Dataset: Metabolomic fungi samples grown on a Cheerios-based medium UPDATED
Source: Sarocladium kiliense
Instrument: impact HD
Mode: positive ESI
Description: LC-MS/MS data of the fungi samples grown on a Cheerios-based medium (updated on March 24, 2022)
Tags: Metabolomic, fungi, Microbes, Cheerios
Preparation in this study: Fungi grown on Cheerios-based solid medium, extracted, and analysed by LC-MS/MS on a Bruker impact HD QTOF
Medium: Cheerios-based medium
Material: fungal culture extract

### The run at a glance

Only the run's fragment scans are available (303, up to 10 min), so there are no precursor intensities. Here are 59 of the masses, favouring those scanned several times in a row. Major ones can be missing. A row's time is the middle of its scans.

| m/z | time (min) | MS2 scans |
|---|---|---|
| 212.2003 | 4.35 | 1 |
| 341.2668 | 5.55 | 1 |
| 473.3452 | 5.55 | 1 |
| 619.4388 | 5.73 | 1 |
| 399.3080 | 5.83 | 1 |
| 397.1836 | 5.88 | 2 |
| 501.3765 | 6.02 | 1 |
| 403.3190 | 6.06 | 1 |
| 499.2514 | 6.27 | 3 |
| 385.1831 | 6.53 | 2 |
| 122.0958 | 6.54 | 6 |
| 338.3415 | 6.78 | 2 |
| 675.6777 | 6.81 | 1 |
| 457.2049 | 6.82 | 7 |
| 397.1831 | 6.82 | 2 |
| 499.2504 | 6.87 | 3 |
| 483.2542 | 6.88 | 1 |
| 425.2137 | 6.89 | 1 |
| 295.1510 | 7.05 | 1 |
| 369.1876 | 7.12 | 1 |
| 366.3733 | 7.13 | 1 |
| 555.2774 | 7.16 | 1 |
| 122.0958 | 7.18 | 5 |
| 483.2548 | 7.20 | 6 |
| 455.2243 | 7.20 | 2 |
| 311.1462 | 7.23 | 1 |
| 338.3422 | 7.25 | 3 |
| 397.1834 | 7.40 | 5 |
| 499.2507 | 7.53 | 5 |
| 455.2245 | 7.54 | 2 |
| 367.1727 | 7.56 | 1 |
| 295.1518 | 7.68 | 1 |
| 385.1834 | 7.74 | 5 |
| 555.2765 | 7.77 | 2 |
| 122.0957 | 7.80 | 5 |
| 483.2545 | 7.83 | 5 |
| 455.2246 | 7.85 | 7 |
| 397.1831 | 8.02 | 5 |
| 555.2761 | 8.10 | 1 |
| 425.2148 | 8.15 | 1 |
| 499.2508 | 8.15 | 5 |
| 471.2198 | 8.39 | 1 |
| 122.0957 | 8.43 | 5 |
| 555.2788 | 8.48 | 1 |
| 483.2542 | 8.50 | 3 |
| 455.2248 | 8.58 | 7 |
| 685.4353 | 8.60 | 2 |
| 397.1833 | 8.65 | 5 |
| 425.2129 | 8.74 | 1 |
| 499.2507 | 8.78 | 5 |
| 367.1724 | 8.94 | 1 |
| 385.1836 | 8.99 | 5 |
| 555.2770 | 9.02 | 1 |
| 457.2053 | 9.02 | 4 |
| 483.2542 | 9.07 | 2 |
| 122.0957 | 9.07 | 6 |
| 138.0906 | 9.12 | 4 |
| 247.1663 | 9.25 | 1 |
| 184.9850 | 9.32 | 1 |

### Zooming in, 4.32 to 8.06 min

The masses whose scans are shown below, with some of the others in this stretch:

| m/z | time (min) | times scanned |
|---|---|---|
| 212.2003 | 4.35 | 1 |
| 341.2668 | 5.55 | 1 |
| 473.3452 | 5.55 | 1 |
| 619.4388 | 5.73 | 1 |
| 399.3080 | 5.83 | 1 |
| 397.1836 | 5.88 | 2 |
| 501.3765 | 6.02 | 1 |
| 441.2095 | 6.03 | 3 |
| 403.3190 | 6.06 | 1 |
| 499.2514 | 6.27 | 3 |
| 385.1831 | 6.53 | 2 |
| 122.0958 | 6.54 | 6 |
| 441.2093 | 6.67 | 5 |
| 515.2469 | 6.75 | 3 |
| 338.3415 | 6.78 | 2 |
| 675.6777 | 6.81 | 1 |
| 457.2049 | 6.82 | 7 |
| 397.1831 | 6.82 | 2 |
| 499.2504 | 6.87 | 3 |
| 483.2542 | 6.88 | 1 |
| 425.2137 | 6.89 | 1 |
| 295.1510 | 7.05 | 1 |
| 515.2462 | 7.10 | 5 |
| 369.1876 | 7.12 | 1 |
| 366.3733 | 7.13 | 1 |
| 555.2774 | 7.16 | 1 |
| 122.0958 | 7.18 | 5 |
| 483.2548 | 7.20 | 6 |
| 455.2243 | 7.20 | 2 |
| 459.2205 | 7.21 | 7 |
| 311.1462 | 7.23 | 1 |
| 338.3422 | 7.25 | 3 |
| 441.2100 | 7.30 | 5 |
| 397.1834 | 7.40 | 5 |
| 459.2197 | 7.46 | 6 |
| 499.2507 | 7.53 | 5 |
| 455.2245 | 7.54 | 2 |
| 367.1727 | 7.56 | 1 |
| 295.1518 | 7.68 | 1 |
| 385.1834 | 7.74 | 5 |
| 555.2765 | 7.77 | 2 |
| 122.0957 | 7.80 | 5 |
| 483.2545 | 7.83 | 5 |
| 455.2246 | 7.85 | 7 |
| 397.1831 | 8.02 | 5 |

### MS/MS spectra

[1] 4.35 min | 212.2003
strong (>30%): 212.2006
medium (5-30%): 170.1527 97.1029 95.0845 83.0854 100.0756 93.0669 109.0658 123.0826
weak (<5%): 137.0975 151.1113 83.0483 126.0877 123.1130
Ion C13H26NO+, likely [M+H]+ of C13H25NO; structure open.
Peak formulas, by exact mass:
  83.0483 = C5H7O+ loss of C8H19N
  83.0854 = C6H11+ loss of C7H15NO
  95.0845 = C7H11+ loss of C6H15NO
  100.0756 = C5H10NO+ loss of C8H16
  170.1527 = C10H20NO+ loss of C3H6
  212.2006 = precursor
Ranked candidates for C13H25NO [M+H]+:
  39% N-Ethyl-4-menthane-3-carboxamide, CCNC(=O)C1CC(C)CCC1C(C)C
  4% N,N-diethyl-3-propan-2-ylhex-4-enamide, CC=CC(CC(=O)N(CC)CC)C(C)C
  57% not listed

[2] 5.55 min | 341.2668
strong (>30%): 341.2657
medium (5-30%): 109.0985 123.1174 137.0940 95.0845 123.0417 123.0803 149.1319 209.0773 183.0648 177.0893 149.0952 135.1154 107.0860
Best ion formula, uncertain: C20H37O4+. This scan alone may not settle the call.

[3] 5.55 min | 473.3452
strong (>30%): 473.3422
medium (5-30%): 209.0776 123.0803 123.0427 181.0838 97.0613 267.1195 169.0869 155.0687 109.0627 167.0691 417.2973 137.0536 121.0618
Best ion formula, uncertain: C24H50NaO7+. This ion alone may not settle the call.
Peak formulas, by exact mass:
  97.0613 = C4H10NaO+
  109.0627 = C5H10NaO+
  123.0803 = C8H11O+
  167.0691 = C9H11O3+
  473.3422 = precursor

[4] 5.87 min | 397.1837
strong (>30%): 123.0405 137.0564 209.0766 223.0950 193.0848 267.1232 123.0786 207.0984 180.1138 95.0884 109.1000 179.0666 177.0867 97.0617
Not annotated.

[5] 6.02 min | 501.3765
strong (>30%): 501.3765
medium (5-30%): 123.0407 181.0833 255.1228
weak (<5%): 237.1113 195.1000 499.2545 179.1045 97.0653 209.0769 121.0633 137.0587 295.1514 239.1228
Ranked ion formulas (unconfirmed): C26H54NaO7+ 0.14. By mass alone: 97.0653 C6H9O+.

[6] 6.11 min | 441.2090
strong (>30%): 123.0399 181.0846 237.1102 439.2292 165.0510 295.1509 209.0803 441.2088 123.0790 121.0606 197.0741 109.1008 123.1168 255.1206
Best ion formula, uncertain: C20H34NaO9+. This scan alone may not settle the call.
Peak formulas, by exact mass:
  109.1008 = C8H13+
  123.1168 = C9H15+
  441.2088 = precursor

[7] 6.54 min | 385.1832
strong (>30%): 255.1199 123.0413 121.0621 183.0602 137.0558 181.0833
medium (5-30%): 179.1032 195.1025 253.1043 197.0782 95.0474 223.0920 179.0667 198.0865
Best ion formula, uncertain: C17H30NaO8+.
Peak formulas, by exact mass:
  95.0474 = C4H8NaO+
  253.1043 = C11H18NaO5+ loss of C6H12O3

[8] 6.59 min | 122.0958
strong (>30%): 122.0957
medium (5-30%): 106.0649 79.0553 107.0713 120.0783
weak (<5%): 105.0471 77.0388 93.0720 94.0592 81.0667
Ion C8H12N+, likely [M+H]+ of C8H11N; structure open. This scan alone may not settle the call.
Peak formulas, by exact mass:
  77.0388 = C6H5+ loss of C2H7N
  79.0553 = C6H7+ loss of C2H5N
  106.0649 = C7H8N+ loss of CH4
  122.0957 = precursor
Ranked candidates for C8H11N [M+H]+:
  31% 2,4,6-Trimethylpyridine, Cc1cc(C)nc(C)c1
  3% 2,3,6-trimethylpyridine, Cc1ccc(C)c(C)n1
  66% not listed

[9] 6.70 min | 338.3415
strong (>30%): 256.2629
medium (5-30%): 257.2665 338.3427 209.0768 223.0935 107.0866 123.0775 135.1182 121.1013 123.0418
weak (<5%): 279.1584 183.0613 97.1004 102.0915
Ion C22H44NO+, likely [M+H]+ of C22H43NO; structure open.
Peak formulas, by exact mass:
  97.1004 = C7H13+
  102.0915 = C5H12NO+
  121.1013 = C9H13+
  256.2629 = C16H34NO+ loss of C6H10
  338.3427 = precursor

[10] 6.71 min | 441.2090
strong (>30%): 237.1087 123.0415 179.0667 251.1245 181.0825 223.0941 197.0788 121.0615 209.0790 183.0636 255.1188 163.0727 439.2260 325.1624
Ion C20H34NaO9+, likely [M+Na]+ of C20H34O9; structure open. This scan alone may not settle the call.
Peak formulas, by exact mass:
  163.0727 = C8H12NaO2+
  251.1245 = C12H20NaO4+ loss of C8H14O5

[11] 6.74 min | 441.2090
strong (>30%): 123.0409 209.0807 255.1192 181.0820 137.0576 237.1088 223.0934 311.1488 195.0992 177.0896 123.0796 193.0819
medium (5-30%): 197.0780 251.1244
Ion C20H34NaO9+, likely [M+Na]+ of C20H34O9; structure open. This scan alone may not settle the call.
Peak formulas, by exact mass:
  123.0796 = C8H11O+
  251.1244 = C12H20NaO4+ loss of C8H14O5
  311.1488 = C16H23O6+

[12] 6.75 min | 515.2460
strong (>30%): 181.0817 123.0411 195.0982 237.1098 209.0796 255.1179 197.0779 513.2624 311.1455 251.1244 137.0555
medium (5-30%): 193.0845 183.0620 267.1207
Best ion formula, uncertain: C21H35N6O9+. The call may need more than this one scan.

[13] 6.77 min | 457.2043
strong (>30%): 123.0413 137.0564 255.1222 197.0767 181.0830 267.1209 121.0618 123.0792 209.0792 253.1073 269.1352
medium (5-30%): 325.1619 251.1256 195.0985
Ion C20H34NaO10+, likely [M+Na]+ of C20H34O10; structure open. This scan alone may not settle the call.
Peak formulas, by exact mass:
  123.0792 = C8H11O+
  253.1073 = C13H17O5+
  269.1352 = C12H22NaO5+ loss of C8H12O5
  325.1619 = C15H26NaO6+ loss of C5H8O4

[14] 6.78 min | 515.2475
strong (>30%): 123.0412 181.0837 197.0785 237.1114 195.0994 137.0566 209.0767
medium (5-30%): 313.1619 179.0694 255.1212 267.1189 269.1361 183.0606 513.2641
Best ion formula, uncertain: C21H35N6O9+. The call may need more than this one scan.

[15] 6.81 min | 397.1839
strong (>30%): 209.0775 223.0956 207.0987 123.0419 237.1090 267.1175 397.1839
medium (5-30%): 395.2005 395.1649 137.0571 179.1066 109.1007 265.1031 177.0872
Ion C18H30NaO8+, likely [M+Na]+ of C18H30O8; structure open. This scan alone may not settle the call.
Peak formulas, by exact mass:
  109.1007 = C8H13+
  207.0987 = C10H16NaO3+ loss of C8H14O5
  265.1031 = C12H18NaO5+ loss of C6H12O3
  397.1839 = precursor

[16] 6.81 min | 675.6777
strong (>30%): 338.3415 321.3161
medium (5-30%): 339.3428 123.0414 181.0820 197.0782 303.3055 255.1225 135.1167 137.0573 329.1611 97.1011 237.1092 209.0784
Appears at about the same time as scan 9, and together they fit one molecule, C22H43NO, as [M+H]+ there and [2M+H]+ here. That would make the ion C44H87N2O2+.
Peak formulas, by exact mass:
  97.1011 = C7H13+
  135.1167 = C10H15+
  303.3055 = C22H39+
  321.3161 = C22H41O+
  338.3415 = C22H44NO+

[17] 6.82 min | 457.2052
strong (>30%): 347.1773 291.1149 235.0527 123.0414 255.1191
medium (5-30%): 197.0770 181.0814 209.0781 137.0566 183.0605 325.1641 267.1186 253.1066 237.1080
Best ion formula, uncertain: C20H34NaO10+. This scan alone may not settle the call.

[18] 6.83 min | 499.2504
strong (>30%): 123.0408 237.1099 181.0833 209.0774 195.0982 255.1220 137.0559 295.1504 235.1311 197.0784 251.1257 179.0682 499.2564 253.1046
Ranked ion formulas (unconfirmed): C23H40NaO10+ 0.12.

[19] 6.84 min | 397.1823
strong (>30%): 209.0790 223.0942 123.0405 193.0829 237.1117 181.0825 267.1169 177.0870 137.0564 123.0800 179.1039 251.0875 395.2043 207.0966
Ion C18H30NaO8+, likely [M+Na]+ of C18H30O8; structure open. This scan alone may not settle the call.
Peak formulas, by exact mass:
  123.0800 = C8H11O+
  251.0875 = C11H16NaO5+ loss of C7H14O3

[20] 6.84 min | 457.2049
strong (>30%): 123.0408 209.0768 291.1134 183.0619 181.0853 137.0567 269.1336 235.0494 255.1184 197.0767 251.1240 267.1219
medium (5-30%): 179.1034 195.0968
Ion C20H34NaO10+, likely [M+Na]+ of C20H34O10; structure open. This scan alone may not settle the call.
Peak formulas, by exact mass:
  251.1240 = C12H20NaO4+
  269.1336 = C12H22NaO5+ loss of C8H12O5

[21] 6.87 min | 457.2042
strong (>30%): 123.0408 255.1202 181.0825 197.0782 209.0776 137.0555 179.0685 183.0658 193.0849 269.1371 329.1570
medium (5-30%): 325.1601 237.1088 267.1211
Ion C20H34NaO10+, likely [M+Na]+ of C20H34O10; structure open. This scan alone may not settle the call.
Peak formulas, by exact mass:
  325.1601 = C15H26NaO6+ loss of C5H8O4

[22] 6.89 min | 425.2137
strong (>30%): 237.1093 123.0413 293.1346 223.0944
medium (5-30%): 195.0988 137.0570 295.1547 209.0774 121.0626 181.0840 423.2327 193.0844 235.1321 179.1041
Ion C20H34NaO8+, likely [M+Na]+ of C20H34O8; structure open.
Peak formulas, by exact mass:
  293.1346 = C14H22NaO5+ loss of C6H12O3

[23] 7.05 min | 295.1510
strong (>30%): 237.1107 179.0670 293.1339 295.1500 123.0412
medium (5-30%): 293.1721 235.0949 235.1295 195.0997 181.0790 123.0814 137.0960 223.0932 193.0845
Best ion formula, uncertain: C14H24NaO5+.

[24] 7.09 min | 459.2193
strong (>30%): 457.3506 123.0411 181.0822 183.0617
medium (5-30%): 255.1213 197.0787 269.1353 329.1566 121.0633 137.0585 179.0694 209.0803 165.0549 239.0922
Likely magnesium adduct ion: MgC16H38N3O8Cl+.

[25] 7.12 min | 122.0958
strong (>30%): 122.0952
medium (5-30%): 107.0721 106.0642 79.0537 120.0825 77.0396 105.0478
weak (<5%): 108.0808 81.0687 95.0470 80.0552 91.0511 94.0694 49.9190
Ion C8H12N+, likely [M+H]+ of C8H11N; structure open.
Peak formulas, by exact mass:
  77.0396 = C6H5+ loss of C2H7N
  79.0537 = C6H7+ loss of C2H5N
  81.0687 = C6H9+ loss of C2H3N
  106.0642 = C7H8N+ loss of CH4
  107.0721 = C7H9N+•
  108.0808 = C7H10N+ loss of CH2
  122.0952 = precursor
Ranked candidates for C8H11N [M+H]+:
  21% 2,4,6-Trimethylpyridine, Cc1cc(C)nc(C)c1
  4% 3,5-Xylidine, Cc1cc(C)cc(N)c1
  3% 2,3-Xylidine, Cc1cccc(N)c1C
  3% 2,4-Dimethylaniline, Cc1ccc(N)c(C)c1
  69% not listed

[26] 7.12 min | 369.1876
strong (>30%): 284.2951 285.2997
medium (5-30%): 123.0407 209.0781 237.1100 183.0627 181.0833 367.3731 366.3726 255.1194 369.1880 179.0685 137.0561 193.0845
Best ion formula, uncertain: C19H29O7+. The call may need more than this one scan. Some main peaks are unassigned, so the spectrum may be mixed.

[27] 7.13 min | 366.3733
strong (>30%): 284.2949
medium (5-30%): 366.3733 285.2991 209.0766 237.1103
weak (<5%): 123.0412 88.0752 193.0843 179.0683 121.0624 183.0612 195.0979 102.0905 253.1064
Likely N-cyclohexyloctadecanamide, CCCCCCCCCCCCCCCCCC(=O)NC1CCCCC1 or a close isomer (C24H47NO, [M+H]+).
Peak formulas, by exact mass:
  88.0752 = C4H10NO+
  284.2949 = C18H38NO+ loss of C6H10
  366.3733 = precursor

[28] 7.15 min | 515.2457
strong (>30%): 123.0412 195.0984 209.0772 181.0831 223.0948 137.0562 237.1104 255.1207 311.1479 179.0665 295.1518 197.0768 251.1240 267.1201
Best ion formula, uncertain: C21H35N6O9+. The call may need more than this one scan.

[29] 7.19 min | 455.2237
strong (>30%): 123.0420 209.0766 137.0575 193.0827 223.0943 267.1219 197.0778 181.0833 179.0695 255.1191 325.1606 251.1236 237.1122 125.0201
Best ion formula, uncertain: C21H36NaO9+. This scan alone may not settle the call.
Peak formulas, by exact mass:
  125.0201 = C4H6NaO3+
  251.1236 = C12H20NaO4+
  325.1606 = C15H26NaO6+ loss of C6H10O3

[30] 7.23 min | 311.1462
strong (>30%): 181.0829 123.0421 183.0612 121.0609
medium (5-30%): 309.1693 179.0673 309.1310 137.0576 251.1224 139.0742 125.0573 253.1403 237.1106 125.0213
Best ion formula, uncertain: C14H24NaO6+. The call may need more than this one scan.
Peak formulas, by exact mass:
  125.0213 = C4H6NaO3+ loss of C10H18O3
  125.0573 = C5H10NaO2+ loss of C9H14O4
  139.0742 = C8H11O2+ loss of C6H13NaO4

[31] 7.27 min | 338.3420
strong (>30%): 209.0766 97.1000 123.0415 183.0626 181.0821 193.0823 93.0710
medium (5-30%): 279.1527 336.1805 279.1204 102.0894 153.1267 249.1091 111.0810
Best ion formula, uncertain: C22H44NO+. Some main peaks are unassigned, so the spectrum may be mixed.

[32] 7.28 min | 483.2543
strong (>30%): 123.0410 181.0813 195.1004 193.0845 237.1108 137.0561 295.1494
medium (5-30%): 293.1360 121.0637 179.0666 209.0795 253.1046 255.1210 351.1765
Best ion formula, uncertain: C23H40NaO9+. This scan alone may not settle the call.
Peak formulas, by exact mass:
  293.1360 = C14H22NaO5+ loss of C9H18O4
  351.1765 = C17H28NaO6+ loss of C6H12O3

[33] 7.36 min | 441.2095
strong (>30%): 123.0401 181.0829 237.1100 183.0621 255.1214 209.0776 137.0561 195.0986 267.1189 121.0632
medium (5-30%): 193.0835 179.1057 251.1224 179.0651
Ion C20H34NaO9+, likely [M+Na]+ of C20H34O9; structure open. This scan alone may not settle the call.

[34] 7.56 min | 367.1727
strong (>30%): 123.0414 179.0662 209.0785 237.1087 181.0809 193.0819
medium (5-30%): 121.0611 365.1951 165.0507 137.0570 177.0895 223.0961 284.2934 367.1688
Best ion formula, uncertain: C17H28NaO7+. The call may need more than this one scan.

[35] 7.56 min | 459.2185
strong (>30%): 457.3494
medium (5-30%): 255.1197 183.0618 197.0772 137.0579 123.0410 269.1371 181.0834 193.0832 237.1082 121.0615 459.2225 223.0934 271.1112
Likely magnesium adduct ion: MgC16H38N3O8Cl+.

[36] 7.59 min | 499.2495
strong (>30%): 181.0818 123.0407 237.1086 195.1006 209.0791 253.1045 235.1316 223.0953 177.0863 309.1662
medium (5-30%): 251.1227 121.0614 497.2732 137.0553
No annotation.

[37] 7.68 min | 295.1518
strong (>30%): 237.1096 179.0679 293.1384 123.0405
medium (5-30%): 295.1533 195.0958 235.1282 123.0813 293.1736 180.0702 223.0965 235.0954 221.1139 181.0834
Best ion formula, uncertain: C14H24NaO5+.
Peak formulas, by exact mass:
  123.0813 = C8H11O+ loss of C6H13NaO4
  221.1139 = C11H18NaO3+ loss of C3H6O2
Ranked candidates for C14H24O5 [M+Na]+:
  16% 1,2-bis[(4S)-2,2-dimethyl-1,3-dioxolan-4-yl]but-3-en-2-ol, C=CC(O)(CC1COC(C)(C)O1)C1COC(C)(C)O1
  84% not listed

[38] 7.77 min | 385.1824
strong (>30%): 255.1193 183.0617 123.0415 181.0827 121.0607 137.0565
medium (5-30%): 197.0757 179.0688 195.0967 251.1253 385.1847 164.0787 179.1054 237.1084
Best ion formula, uncertain: C17H30NaO8+.

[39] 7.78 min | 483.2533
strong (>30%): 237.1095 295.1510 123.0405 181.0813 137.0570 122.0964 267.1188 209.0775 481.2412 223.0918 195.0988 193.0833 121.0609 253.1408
Best ion formula, uncertain: C23H40NaO9+. This scan alone may not settle the call.

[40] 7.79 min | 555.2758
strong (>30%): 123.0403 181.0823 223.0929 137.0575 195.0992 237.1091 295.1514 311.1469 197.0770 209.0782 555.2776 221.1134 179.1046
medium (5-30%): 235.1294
Ranked ion formulas (unconfirmed): C26H44NaO11+ 0.11.

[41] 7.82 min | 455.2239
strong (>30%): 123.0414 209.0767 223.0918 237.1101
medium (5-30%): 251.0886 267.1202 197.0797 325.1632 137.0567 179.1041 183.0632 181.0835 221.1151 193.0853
Ion C21H36NaO9+, likely [M+Na]+ of C21H36O9; structure open. This scan alone may not settle the call.
Peak formulas, by exact mass:
  251.0886 = C11H16NaO5+

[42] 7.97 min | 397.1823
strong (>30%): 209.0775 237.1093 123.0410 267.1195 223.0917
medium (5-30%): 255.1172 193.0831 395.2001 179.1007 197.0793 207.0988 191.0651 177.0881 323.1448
Ion C18H30NaO8+, likely [M+Na]+ of C18H30O8; structure open. This scan alone may not settle the call.
Peak formulas, by exact mass:
  207.0988 = C10H16NaO3+ loss of C8H14O5
  323.1448 = C15H24NaO6+ loss of C3H6O2

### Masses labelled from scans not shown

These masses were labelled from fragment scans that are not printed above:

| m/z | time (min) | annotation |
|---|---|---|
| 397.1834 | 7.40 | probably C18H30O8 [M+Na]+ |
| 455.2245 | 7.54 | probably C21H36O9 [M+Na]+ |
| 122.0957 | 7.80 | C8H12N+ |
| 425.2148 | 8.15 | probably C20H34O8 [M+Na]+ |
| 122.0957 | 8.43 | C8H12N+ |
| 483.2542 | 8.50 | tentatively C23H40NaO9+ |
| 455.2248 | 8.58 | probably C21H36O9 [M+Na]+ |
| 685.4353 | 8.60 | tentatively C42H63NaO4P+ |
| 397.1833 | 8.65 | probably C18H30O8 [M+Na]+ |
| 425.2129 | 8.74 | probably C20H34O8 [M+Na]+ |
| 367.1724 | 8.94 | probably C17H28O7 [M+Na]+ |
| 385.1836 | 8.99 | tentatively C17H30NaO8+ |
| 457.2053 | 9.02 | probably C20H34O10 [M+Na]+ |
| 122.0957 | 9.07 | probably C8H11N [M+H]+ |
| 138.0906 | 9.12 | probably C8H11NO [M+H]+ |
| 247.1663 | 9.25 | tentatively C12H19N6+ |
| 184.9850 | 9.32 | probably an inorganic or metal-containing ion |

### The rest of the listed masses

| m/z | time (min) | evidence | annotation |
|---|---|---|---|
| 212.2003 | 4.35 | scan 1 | probably C13H25NO [M+H]+ |
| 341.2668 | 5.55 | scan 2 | tentatively C20H37O4+ |
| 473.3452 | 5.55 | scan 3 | tentatively C24H50NaO7+ |
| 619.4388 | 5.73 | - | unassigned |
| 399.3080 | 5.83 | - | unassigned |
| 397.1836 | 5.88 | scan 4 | unassigned |
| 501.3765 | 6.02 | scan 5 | unassigned |
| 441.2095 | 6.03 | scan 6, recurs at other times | tentatively C20H34NaO9+ (perhaps background, or a peak's tail) |
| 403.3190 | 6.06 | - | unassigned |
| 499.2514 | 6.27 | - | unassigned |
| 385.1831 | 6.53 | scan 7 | tentatively C17H30NaO8+ |
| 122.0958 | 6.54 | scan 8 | probably C8H11N [M+H]+ |
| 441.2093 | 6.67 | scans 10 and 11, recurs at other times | probably C20H34O9 [M+Na]+ (perhaps background, or a peak's tail) |
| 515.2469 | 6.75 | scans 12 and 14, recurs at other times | tentatively C21H35N6O9+ (perhaps background, or a peak's tail) |
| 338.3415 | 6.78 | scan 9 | probably C22H43NO [M+H]+ |
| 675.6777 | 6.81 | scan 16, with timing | probably [2M+H]+ of the molecule that gives 338.3415 (C22H43NO) |
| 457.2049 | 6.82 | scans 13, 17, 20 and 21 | probably C20H34O10 [M+Na]+ |
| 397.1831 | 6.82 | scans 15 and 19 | probably C18H30O8 [M+Na]+ |
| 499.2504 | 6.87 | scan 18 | unassigned |
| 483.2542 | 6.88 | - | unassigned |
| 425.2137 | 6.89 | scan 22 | probably C20H34O8 [M+Na]+ |
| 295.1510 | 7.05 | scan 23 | tentatively C14H24NaO5+ |
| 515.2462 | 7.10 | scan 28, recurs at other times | tentatively C21H35N6O9+ (perhaps background, or a peak's tail) |
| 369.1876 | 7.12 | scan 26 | tentatively C19H29O7+ (the spectrum may be mixed) |
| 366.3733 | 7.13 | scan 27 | likely N-cyclohexyloctadecanamide or an isomer, C24H47NO [M+H]+, usually a lab contaminant |
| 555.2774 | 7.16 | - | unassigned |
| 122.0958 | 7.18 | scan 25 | probably C8H11N [M+H]+ |
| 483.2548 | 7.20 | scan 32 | tentatively C23H40NaO9+ |
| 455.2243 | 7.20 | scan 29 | tentatively C21H36NaO9+ |
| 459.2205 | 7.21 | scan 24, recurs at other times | probably a magnesium adduct ion (perhaps background, or a peak's tail) |
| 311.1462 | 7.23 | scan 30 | tentatively C14H24NaO6+ |
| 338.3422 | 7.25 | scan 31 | tentatively C22H44NO+ (the spectrum may be mixed) |
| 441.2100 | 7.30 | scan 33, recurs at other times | probably C20H34O9 [M+Na]+ (perhaps background, or a peak's tail) |
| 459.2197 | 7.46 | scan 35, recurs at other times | probably a magnesium adduct ion (perhaps background, or a peak's tail) |
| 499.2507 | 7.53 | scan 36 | unassigned |
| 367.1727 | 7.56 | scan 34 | tentatively C17H28NaO7+ |
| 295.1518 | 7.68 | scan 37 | tentatively C14H24NaO5+ |
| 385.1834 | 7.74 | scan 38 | tentatively C17H30NaO8+ |
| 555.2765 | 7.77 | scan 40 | unassigned |
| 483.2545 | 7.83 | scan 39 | tentatively C23H40NaO9+ |
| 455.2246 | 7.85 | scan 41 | probably C21H36O9 [M+Na]+ |
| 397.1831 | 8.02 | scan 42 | probably C18H30O8 [M+Na]+ |
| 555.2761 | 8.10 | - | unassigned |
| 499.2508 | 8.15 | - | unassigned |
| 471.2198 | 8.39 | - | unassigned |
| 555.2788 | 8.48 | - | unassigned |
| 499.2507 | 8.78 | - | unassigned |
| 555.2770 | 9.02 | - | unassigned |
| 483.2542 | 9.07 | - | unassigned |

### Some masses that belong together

- At 6.78 min, 2 masses probably come from one molecule, C22H43NO: 338.3415 [M+H]+ and 675.6777 [2M+H]+.